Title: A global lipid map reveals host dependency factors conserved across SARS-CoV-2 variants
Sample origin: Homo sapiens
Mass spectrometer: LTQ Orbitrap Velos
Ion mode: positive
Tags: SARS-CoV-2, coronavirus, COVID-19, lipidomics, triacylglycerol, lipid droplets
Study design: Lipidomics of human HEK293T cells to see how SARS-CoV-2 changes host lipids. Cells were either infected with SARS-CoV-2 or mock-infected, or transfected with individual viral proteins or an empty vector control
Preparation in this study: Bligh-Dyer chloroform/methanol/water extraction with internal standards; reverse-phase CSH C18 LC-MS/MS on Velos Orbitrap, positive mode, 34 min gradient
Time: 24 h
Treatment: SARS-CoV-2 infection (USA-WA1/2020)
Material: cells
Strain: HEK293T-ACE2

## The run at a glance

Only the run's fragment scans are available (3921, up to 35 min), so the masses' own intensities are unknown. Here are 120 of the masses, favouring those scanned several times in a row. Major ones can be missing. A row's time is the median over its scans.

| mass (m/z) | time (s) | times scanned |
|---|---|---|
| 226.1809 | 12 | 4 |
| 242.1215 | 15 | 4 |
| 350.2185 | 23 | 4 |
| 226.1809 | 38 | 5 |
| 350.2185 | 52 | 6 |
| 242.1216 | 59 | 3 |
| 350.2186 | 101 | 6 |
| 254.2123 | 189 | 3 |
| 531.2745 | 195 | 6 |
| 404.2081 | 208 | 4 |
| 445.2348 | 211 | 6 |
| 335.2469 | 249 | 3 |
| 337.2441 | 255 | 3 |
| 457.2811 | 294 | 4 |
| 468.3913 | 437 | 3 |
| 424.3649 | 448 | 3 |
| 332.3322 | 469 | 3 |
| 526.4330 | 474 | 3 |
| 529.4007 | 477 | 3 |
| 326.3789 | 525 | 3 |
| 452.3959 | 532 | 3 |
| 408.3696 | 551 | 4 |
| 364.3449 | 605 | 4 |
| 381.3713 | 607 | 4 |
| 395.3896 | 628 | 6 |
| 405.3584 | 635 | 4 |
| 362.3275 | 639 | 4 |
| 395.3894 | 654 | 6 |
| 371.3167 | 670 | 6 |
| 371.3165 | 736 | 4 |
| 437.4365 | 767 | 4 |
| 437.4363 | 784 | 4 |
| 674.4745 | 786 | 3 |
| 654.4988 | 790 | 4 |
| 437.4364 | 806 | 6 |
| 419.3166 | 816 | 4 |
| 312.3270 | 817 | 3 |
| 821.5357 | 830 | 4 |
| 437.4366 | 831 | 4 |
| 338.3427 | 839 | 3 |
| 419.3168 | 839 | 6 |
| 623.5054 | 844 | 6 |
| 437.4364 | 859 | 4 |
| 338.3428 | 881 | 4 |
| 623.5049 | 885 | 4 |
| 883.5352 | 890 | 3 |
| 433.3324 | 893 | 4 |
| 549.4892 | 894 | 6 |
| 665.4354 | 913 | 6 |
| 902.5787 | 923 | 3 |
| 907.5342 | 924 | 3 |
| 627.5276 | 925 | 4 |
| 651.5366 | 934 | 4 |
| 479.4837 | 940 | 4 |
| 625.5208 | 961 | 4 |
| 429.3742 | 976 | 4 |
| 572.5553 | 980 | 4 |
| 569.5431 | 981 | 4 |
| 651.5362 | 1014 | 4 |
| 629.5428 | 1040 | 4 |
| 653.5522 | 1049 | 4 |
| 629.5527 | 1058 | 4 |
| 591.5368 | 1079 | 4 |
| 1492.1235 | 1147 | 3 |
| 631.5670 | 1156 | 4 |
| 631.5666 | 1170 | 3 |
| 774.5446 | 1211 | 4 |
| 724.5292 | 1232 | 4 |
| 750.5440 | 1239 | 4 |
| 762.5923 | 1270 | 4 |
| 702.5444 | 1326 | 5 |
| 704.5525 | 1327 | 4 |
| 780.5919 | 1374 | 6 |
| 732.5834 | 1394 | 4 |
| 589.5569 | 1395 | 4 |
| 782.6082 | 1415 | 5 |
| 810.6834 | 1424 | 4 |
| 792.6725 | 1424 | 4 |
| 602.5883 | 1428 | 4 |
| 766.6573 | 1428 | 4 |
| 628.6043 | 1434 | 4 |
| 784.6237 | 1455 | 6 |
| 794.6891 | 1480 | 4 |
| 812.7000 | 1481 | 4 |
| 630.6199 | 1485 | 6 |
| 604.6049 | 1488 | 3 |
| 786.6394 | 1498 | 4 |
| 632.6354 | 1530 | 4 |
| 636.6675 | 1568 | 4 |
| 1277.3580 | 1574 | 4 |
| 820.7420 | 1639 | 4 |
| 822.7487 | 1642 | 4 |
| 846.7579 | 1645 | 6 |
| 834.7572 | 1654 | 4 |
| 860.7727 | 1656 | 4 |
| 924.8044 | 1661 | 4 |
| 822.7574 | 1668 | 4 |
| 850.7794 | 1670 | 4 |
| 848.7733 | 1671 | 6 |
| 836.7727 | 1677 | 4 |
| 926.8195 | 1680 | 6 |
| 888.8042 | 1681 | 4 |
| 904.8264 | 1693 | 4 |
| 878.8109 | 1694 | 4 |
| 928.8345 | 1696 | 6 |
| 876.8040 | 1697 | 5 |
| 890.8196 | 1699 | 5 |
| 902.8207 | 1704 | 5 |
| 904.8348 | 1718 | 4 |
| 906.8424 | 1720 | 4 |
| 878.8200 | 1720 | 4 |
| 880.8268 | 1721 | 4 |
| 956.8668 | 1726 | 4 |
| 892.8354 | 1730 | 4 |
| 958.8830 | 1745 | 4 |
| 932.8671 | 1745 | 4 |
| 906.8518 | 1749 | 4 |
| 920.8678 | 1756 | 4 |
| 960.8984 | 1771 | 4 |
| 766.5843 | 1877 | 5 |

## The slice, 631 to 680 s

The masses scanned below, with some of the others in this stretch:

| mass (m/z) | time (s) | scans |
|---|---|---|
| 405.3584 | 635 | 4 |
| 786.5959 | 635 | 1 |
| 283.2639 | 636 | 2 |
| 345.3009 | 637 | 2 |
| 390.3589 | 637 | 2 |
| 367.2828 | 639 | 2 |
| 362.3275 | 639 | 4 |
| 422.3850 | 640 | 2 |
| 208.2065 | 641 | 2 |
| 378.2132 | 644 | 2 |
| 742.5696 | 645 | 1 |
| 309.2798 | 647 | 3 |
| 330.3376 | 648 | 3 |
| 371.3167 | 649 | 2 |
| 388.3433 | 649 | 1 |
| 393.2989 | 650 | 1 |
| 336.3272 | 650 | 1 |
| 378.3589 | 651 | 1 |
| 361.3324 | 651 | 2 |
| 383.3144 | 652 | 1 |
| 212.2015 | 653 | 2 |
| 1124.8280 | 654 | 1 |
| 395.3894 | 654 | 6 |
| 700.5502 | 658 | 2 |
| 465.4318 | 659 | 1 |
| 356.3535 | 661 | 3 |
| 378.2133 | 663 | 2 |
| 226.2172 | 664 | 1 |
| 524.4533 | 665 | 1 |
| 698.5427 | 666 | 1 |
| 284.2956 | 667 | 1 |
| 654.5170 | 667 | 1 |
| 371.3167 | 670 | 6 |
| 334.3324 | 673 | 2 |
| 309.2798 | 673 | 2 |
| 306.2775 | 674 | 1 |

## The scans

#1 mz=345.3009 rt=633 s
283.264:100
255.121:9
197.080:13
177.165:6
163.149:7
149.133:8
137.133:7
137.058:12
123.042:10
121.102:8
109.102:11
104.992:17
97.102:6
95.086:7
C20H41O4+; most likely C20H40O4 as [M+H]+. No structure assigned. Estimated probability 0.89.
Peaks: 283.264: C18H35O2+; 163.149: C12H19+; 149.133: C11H17+; 137.133: C10H17+; 121.102: C9H13+; 109.102: C8H13+; 97.102: C7H13+; 95.086: C7H11+

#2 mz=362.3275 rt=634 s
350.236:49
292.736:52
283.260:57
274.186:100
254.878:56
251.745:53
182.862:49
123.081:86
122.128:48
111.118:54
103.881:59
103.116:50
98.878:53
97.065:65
Comes out with scan 1, and the two masses fit one molecule, C20H40O4, as [M+H]+ there and [M+NH4]+ here. That would make the ion C20H44NO4+.

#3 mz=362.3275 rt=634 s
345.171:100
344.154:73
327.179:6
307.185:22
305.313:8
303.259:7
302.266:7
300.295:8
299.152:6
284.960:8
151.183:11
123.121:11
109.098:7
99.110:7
Appears at about the same time as scan 1, and together they fit one molecule, C20H40O4, as [M+H]+ there and [M+NH4]+ here. So this ion is probably C20H44NO4+.

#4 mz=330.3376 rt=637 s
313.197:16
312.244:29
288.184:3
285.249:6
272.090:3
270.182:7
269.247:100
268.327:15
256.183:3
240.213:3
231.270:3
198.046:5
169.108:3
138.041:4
Tentative composition C20H44NO2+. Much of the strong signal is not assigned to this ion.

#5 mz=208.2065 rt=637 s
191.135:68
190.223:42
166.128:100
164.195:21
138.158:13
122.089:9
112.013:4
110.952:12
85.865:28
Tentative composition C14H26N+. Much of the strong signal is not assigned to this ion.

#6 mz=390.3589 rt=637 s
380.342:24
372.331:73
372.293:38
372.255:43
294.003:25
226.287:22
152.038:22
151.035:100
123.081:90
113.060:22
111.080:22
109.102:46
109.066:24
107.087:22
Low-mass fragments fit 109.102 C8H13+, 109.066 C7H9O+. No formula scored well. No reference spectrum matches.

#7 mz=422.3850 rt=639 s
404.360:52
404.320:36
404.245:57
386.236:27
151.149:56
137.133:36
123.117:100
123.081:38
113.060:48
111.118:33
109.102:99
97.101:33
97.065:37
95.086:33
The ion is C23H52NO5+. Another ion of the same compound would help confirm this. Estimated probability 0.95.
Peaks: 151.149: C11H19+; 137.133: C10H17+; 123.117: C9H15+; 123.081: C8H11O+; 113.060: C6H9O2+; 111.118: C8H15+; 109.102: C8H13+; 97.101: C7H13+; 97.065: C6H9O+; 95.086: C7H11+

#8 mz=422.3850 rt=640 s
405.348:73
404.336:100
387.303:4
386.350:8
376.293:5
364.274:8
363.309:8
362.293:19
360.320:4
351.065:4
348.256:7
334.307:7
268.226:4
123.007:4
The ion is C23H52NO5+. Another ion of the same compound would help confirm this. Much of the strong signal is not assigned to this ion.

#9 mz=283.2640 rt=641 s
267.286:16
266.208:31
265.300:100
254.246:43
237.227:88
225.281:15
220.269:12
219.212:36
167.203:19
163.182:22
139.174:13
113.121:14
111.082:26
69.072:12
Tentative composition C18H35O2+. Much of the strong signal is not assigned to this ion.

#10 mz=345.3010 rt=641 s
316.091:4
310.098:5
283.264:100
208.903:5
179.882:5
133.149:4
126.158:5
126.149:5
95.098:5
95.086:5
Tentatively 2-(2-hydroxyethoxy)ethyl hexadecanoate, CCCCCCCCCCCCCCCC(=O)OCCOCCO or a related isomer (C20H40O4, [M+H]+). Estimated probability 0.54.
Peaks: 283.264: C18H35O2+; 95.086: C7H11+

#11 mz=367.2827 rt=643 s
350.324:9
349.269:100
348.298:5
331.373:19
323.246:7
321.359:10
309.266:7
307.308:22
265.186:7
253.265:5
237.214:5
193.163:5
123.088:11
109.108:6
Comes out with scan 10, and together they fit one molecule, C20H40O4, as [M+H]+ there and [M+Na]+ here. That would make the ion C20H40NaO4+.

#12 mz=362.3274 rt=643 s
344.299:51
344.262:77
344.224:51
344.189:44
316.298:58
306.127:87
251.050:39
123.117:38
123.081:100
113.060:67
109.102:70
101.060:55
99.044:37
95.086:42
Appears at about the same time as scan 10, and the two masses fit one molecule, C20H40O4, as [M+H]+ there and [M+NH4]+ here. That would make the ion C20H44NO4+.

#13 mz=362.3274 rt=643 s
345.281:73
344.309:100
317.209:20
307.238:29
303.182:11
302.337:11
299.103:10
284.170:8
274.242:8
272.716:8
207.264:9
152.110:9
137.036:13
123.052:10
Appears at about the same time as scan 10, and together they fit one molecule, C20H40O4, as [M+H]+ there and [M+NH4]+ here. The ion is then C20H44NO4+.

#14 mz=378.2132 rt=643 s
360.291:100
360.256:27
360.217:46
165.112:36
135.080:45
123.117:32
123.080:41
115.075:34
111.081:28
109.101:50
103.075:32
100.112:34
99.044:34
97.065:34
Tentative composition C17H32NO8+. The call may need more than this one scan. Estimated probability 0.59.
Peaks: 165.112: C7H17O4+; 135.080: C9H11O+; 123.117: C9H15+; 123.080: C8H11O+; 115.075: C6H11O2+; 111.081: C7H11O+; 109.101: C8H13+; 103.075: C5H11O2+; 99.044: C5H7O2+; 97.065: C6H9O+

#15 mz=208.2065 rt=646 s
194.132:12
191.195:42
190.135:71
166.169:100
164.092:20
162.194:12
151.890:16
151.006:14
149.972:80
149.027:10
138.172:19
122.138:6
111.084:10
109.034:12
Tentative composition C14H26N+. Much of the strong signal is not assigned to this ion.

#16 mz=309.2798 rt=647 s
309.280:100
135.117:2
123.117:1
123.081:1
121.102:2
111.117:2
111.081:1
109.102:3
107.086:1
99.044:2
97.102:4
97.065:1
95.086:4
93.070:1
The ion is C20H37O2+. Estimated probability 1.00.
Peaks: 309.280: precursor; 135.117: C10H15+; 123.117: C9H15+; 123.081: C8H11O+; 121.102: C9H13+; 111.117: C8H15+; 111.081: C7H11O+; 109.102: C8H13+; 107.086: C8H11+; 99.044: C5H7O2+; 97.102: C7H13+; 97.065: C6H9O+; 95.086: C7H11+; 93.070: C7H9+

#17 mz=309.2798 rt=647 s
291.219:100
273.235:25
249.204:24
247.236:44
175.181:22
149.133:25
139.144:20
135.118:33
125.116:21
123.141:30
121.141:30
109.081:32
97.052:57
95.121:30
Tentative composition C20H37O2+. Much of the strong signal is not assigned to this ion.

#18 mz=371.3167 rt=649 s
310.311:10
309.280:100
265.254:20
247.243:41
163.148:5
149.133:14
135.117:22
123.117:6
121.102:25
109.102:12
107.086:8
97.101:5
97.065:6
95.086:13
C22H43O4+; most likely C22H42O4 as [M+H]+. No structure assigned. Estimated probability 0.99.
Peaks: 309.280: C20H37O2+; 265.254: C18H33O+; 163.148: C12H19+; 149.133: C11H17+; 135.117: C10H15+; 123.117: C9H15+; 121.102: C9H13+; 109.102: C8H13+; 107.086: C8H11+; 97.101: C7H13+; 97.065: C6H9O+; 95.086: C7H11+
Possible structures for C22H42O4 [M+H]+ (probability): 2-(2-hydroxyethoxy)ethyl (Z)-octadec-9-enoate, CCCCCCCCC=CCCCCCCCC(=O)OCCOCCO (48%); not listed (52%)

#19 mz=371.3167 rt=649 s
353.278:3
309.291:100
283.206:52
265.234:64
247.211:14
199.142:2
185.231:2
Tentative composition C22H43O4+. This scan alone may not settle the call. Much of the strong signal is not assigned to this ion.

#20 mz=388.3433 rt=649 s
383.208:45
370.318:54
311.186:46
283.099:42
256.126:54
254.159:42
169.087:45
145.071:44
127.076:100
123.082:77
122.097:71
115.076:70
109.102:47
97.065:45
The ion is C22H46NO4+. This scan alone may not settle the call.

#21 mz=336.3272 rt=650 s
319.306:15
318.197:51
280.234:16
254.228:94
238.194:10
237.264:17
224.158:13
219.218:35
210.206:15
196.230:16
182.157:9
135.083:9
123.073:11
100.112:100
Tentative composition C22H42NO+. Much of the strong signal is not assigned to this ion.

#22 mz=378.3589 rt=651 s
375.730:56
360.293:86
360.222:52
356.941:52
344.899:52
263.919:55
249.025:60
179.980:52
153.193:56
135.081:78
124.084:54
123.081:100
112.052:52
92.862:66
The ion is C21H48NO4+. Another ion of the same compound would help confirm this.

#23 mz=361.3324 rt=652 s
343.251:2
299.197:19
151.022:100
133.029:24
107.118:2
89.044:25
The ion is C21H45O4+. This scan alone may not settle the call. Much of the strong signal is not assigned to this ion.

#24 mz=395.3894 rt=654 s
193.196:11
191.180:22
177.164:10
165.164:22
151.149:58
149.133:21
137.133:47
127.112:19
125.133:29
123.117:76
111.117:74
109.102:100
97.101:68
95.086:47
C26H51O2+; most likely C26H50O2 as [M+H]+. No structure assigned. Estimated probability 0.80.
Peaks: 193.196: C14H25+; 191.180: C14H23+; 177.164: C13H21+; 165.164: C12H21+; 151.149: C11H19+; 149.133: C11H17+; 137.133: C10H17+; 127.112: C8H15O+; 125.133: C9H17+; 123.117: C9H15+; 111.117: C8H15+; 109.102: C8H13+; 97.101: C7H13+; 95.086: C7H11+

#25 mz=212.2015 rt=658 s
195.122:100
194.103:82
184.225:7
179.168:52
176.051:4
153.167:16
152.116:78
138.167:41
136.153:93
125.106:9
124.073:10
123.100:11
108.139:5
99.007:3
Tentative composition C13H26NO+. This scan alone may not settle the call. Much of the strong signal is not assigned to this ion.

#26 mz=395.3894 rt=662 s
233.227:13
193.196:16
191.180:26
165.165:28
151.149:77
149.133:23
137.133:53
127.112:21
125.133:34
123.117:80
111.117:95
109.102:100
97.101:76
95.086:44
C26H51O2+; most likely C26H50O2 as [M+H]+. No structure assigned. Estimated probability 0.81.
Peaks: 193.196: C14H25+; 191.180: C14H23+; 165.165: C12H21+; 151.149: C11H19+; 149.133: C11H17+; 137.133: C10H17+; 127.112: C8H15O+; 125.133: C9H17+; 123.117: C9H15+; 111.117: C8H15+; 109.102: C8H13+; 97.101: C7H13+; 95.086: C7H11+

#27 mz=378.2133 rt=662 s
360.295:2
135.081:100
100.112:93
Formula only (level 4): ion C17H32NO8+; adduct uncertain.
Peaks: 135.081: C9H11O+

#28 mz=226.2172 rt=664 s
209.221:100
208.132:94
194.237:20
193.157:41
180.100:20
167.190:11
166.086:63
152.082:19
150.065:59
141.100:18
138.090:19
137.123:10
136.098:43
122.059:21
Tentative composition C14H28NO+. This scan alone may not settle the call. Much of the strong signal is not assigned to this ion.

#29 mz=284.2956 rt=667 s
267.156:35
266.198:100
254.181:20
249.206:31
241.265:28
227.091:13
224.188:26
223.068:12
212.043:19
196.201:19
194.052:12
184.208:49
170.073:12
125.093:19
Tentative composition C18H38NO+. Much of the strong signal is not assigned to this ion.

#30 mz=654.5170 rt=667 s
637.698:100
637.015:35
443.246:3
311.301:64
Tentative composition C34H72NO10+. Much of the strong signal is not assigned to this ion.

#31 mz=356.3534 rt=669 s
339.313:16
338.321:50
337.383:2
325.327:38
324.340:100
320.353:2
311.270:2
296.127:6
The ion is C22H46NO2+.

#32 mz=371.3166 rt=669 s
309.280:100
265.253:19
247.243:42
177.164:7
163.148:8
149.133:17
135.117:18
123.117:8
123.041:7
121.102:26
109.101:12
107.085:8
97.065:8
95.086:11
C22H43O4+; most likely C22H42O4 as [M+H]+. No structure assigned. Estimated probability 0.98.
Peaks: 309.280: C20H37O2+; 265.253: C18H33O+; 177.164: C13H21+; 163.148: C12H19+; 149.133: C11H17+; 135.117: C10H15+; 123.117: C9H15+; 121.102: C9H13+; 109.101: C8H13+; 107.085: C8H11+; 97.065: C6H9O+; 95.086: C7H11+
Possible structures for C22H42O4 [M+H]+ (probability): 2-(2-hydroxyethoxy)ethyl (Z)-octadec-9-enoate, CCCCCCCCC=CCCCCCCCC(=O)OCCOCCO (48%); not listed (52%)

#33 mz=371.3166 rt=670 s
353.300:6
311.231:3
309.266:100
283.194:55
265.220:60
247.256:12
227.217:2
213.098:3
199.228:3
The ion is C22H43O4+. This scan alone may not settle the call. Much of the strong signal is not assigned to this ion.

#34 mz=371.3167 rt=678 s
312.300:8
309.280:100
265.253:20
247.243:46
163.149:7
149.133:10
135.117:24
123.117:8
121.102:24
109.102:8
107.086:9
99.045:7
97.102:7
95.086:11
C22H43O4+; most likely C22H42O4 as [M+H]+. No structure assigned. Estimated probability 0.98.
Peaks: 309.280: C20H37O2+; 265.253: C18H33O+; 163.149: C12H19+; 149.133: C11H17+; 135.117: C10H15+; 123.117: C9H15+; 121.102: C9H13+; 109.102: C8H13+; 107.086: C8H11+; 99.045: C5H7O2+; 97.102: C7H13+; 95.086: C7H11+
Possible structures for C22H42O4 [M+H]+ (probability): 2-(2-hydroxyethoxy)ethyl (Z)-octadec-9-enoate, CCCCCCCCC=CCCCCCCCC(=O)OCCOCCO (48%); not listed (52%)

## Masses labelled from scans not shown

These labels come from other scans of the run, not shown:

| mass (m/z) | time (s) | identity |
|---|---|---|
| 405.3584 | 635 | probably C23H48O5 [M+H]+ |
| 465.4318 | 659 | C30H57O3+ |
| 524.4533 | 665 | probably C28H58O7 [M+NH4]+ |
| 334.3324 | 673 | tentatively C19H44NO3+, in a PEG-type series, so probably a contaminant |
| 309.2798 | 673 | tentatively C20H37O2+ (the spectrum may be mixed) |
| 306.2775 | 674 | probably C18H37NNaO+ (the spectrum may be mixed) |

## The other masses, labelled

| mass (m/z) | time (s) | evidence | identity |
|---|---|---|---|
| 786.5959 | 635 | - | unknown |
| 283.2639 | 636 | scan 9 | tentatively C18H35O2+ (the spectrum may be mixed) |
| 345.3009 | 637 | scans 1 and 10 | tentatively 2-(2-hydroxyethoxy)ethyl hexadecanoate or an isomer, C20H40O4 [M+H]+, usually a lab contaminant |
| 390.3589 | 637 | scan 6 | unknown |
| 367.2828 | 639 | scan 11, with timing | probably [M+Na]+ of the molecule that gives 345.3009 (tentatively 2-(2-hydroxyethoxy)ethyl hexadecanoate or an isomer), usually a lab contaminant |
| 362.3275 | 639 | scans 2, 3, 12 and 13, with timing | probably [M+NH4]+ of the molecule that gives 345.3009 (tentatively 2-(2-hydroxyethoxy)ethyl hexadecanoate or an isomer), usually a lab contaminant |
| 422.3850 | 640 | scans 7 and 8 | probably C23H52NO5+, in a PEG-type series, so probably a contaminant |
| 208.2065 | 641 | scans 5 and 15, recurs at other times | tentatively C14H26N+ (the spectrum may be mixed) (perhaps background, or a peak's tail) |
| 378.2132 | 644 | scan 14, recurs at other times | tentatively C17H32NO8+ (perhaps background, or a peak's tail) |
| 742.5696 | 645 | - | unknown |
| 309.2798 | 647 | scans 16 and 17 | C20H37O2+ |
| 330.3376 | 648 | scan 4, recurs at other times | tentatively C20H44NO2+ (the spectrum may be mixed) (perhaps background, or a peak's tail) |
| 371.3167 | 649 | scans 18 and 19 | probably C22H42O4 [M+H]+ |
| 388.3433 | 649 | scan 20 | probably C22H46NO4+ |
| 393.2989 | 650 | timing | probably [M+Na]+ of the molecule that gives 371.3167 (C22H42O4) |
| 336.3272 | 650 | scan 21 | tentatively C22H42NO+ (the spectrum may be mixed) |
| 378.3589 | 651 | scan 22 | probably C21H48NO4+, in a PEG-type series, so probably a contaminant |
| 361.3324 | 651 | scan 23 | probably C21H45O4+ (the spectrum may be mixed) |
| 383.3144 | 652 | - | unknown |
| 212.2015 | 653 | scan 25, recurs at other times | tentatively C13H26NO+ (the spectrum may be mixed) (perhaps background, or a peak's tail) |
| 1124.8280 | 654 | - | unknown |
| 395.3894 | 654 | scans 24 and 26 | probably C26H50O2 [M+H]+ |
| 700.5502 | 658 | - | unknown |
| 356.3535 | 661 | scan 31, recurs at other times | probably C22H46NO2+ (perhaps background, or a peak's tail) |
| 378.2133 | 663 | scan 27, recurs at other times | C17H32NO8+ (perhaps background, or a peak's tail) |
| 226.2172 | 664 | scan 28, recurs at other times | tentatively C14H28NO+ (the spectrum may be mixed) (perhaps background, or a peak's tail) |
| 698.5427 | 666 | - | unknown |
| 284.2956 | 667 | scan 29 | tentatively C18H38NO+ (the spectrum may be mixed) |
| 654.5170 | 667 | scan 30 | tentatively C34H72NO10+ (the spectrum may be mixed) |
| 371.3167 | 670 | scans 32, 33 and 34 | probably C22H42O4 [M+H]+ |

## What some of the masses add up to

- At 637 s, 3 masses probably come from one molecule, tentatively 2-(2-hydroxyethoxy)ethyl hexadecanoate or an isomer (C20H40O4), usually a lab contaminant: 345.3009 [M+H]+, 367.2828 [M+Na]+ and 362.3275 [M+NH4]+.
- At 649 s, 2 masses probably come from one molecule, C22H42O4: 371.3167 [M+H]+ and 393.2989 [M+Na]+.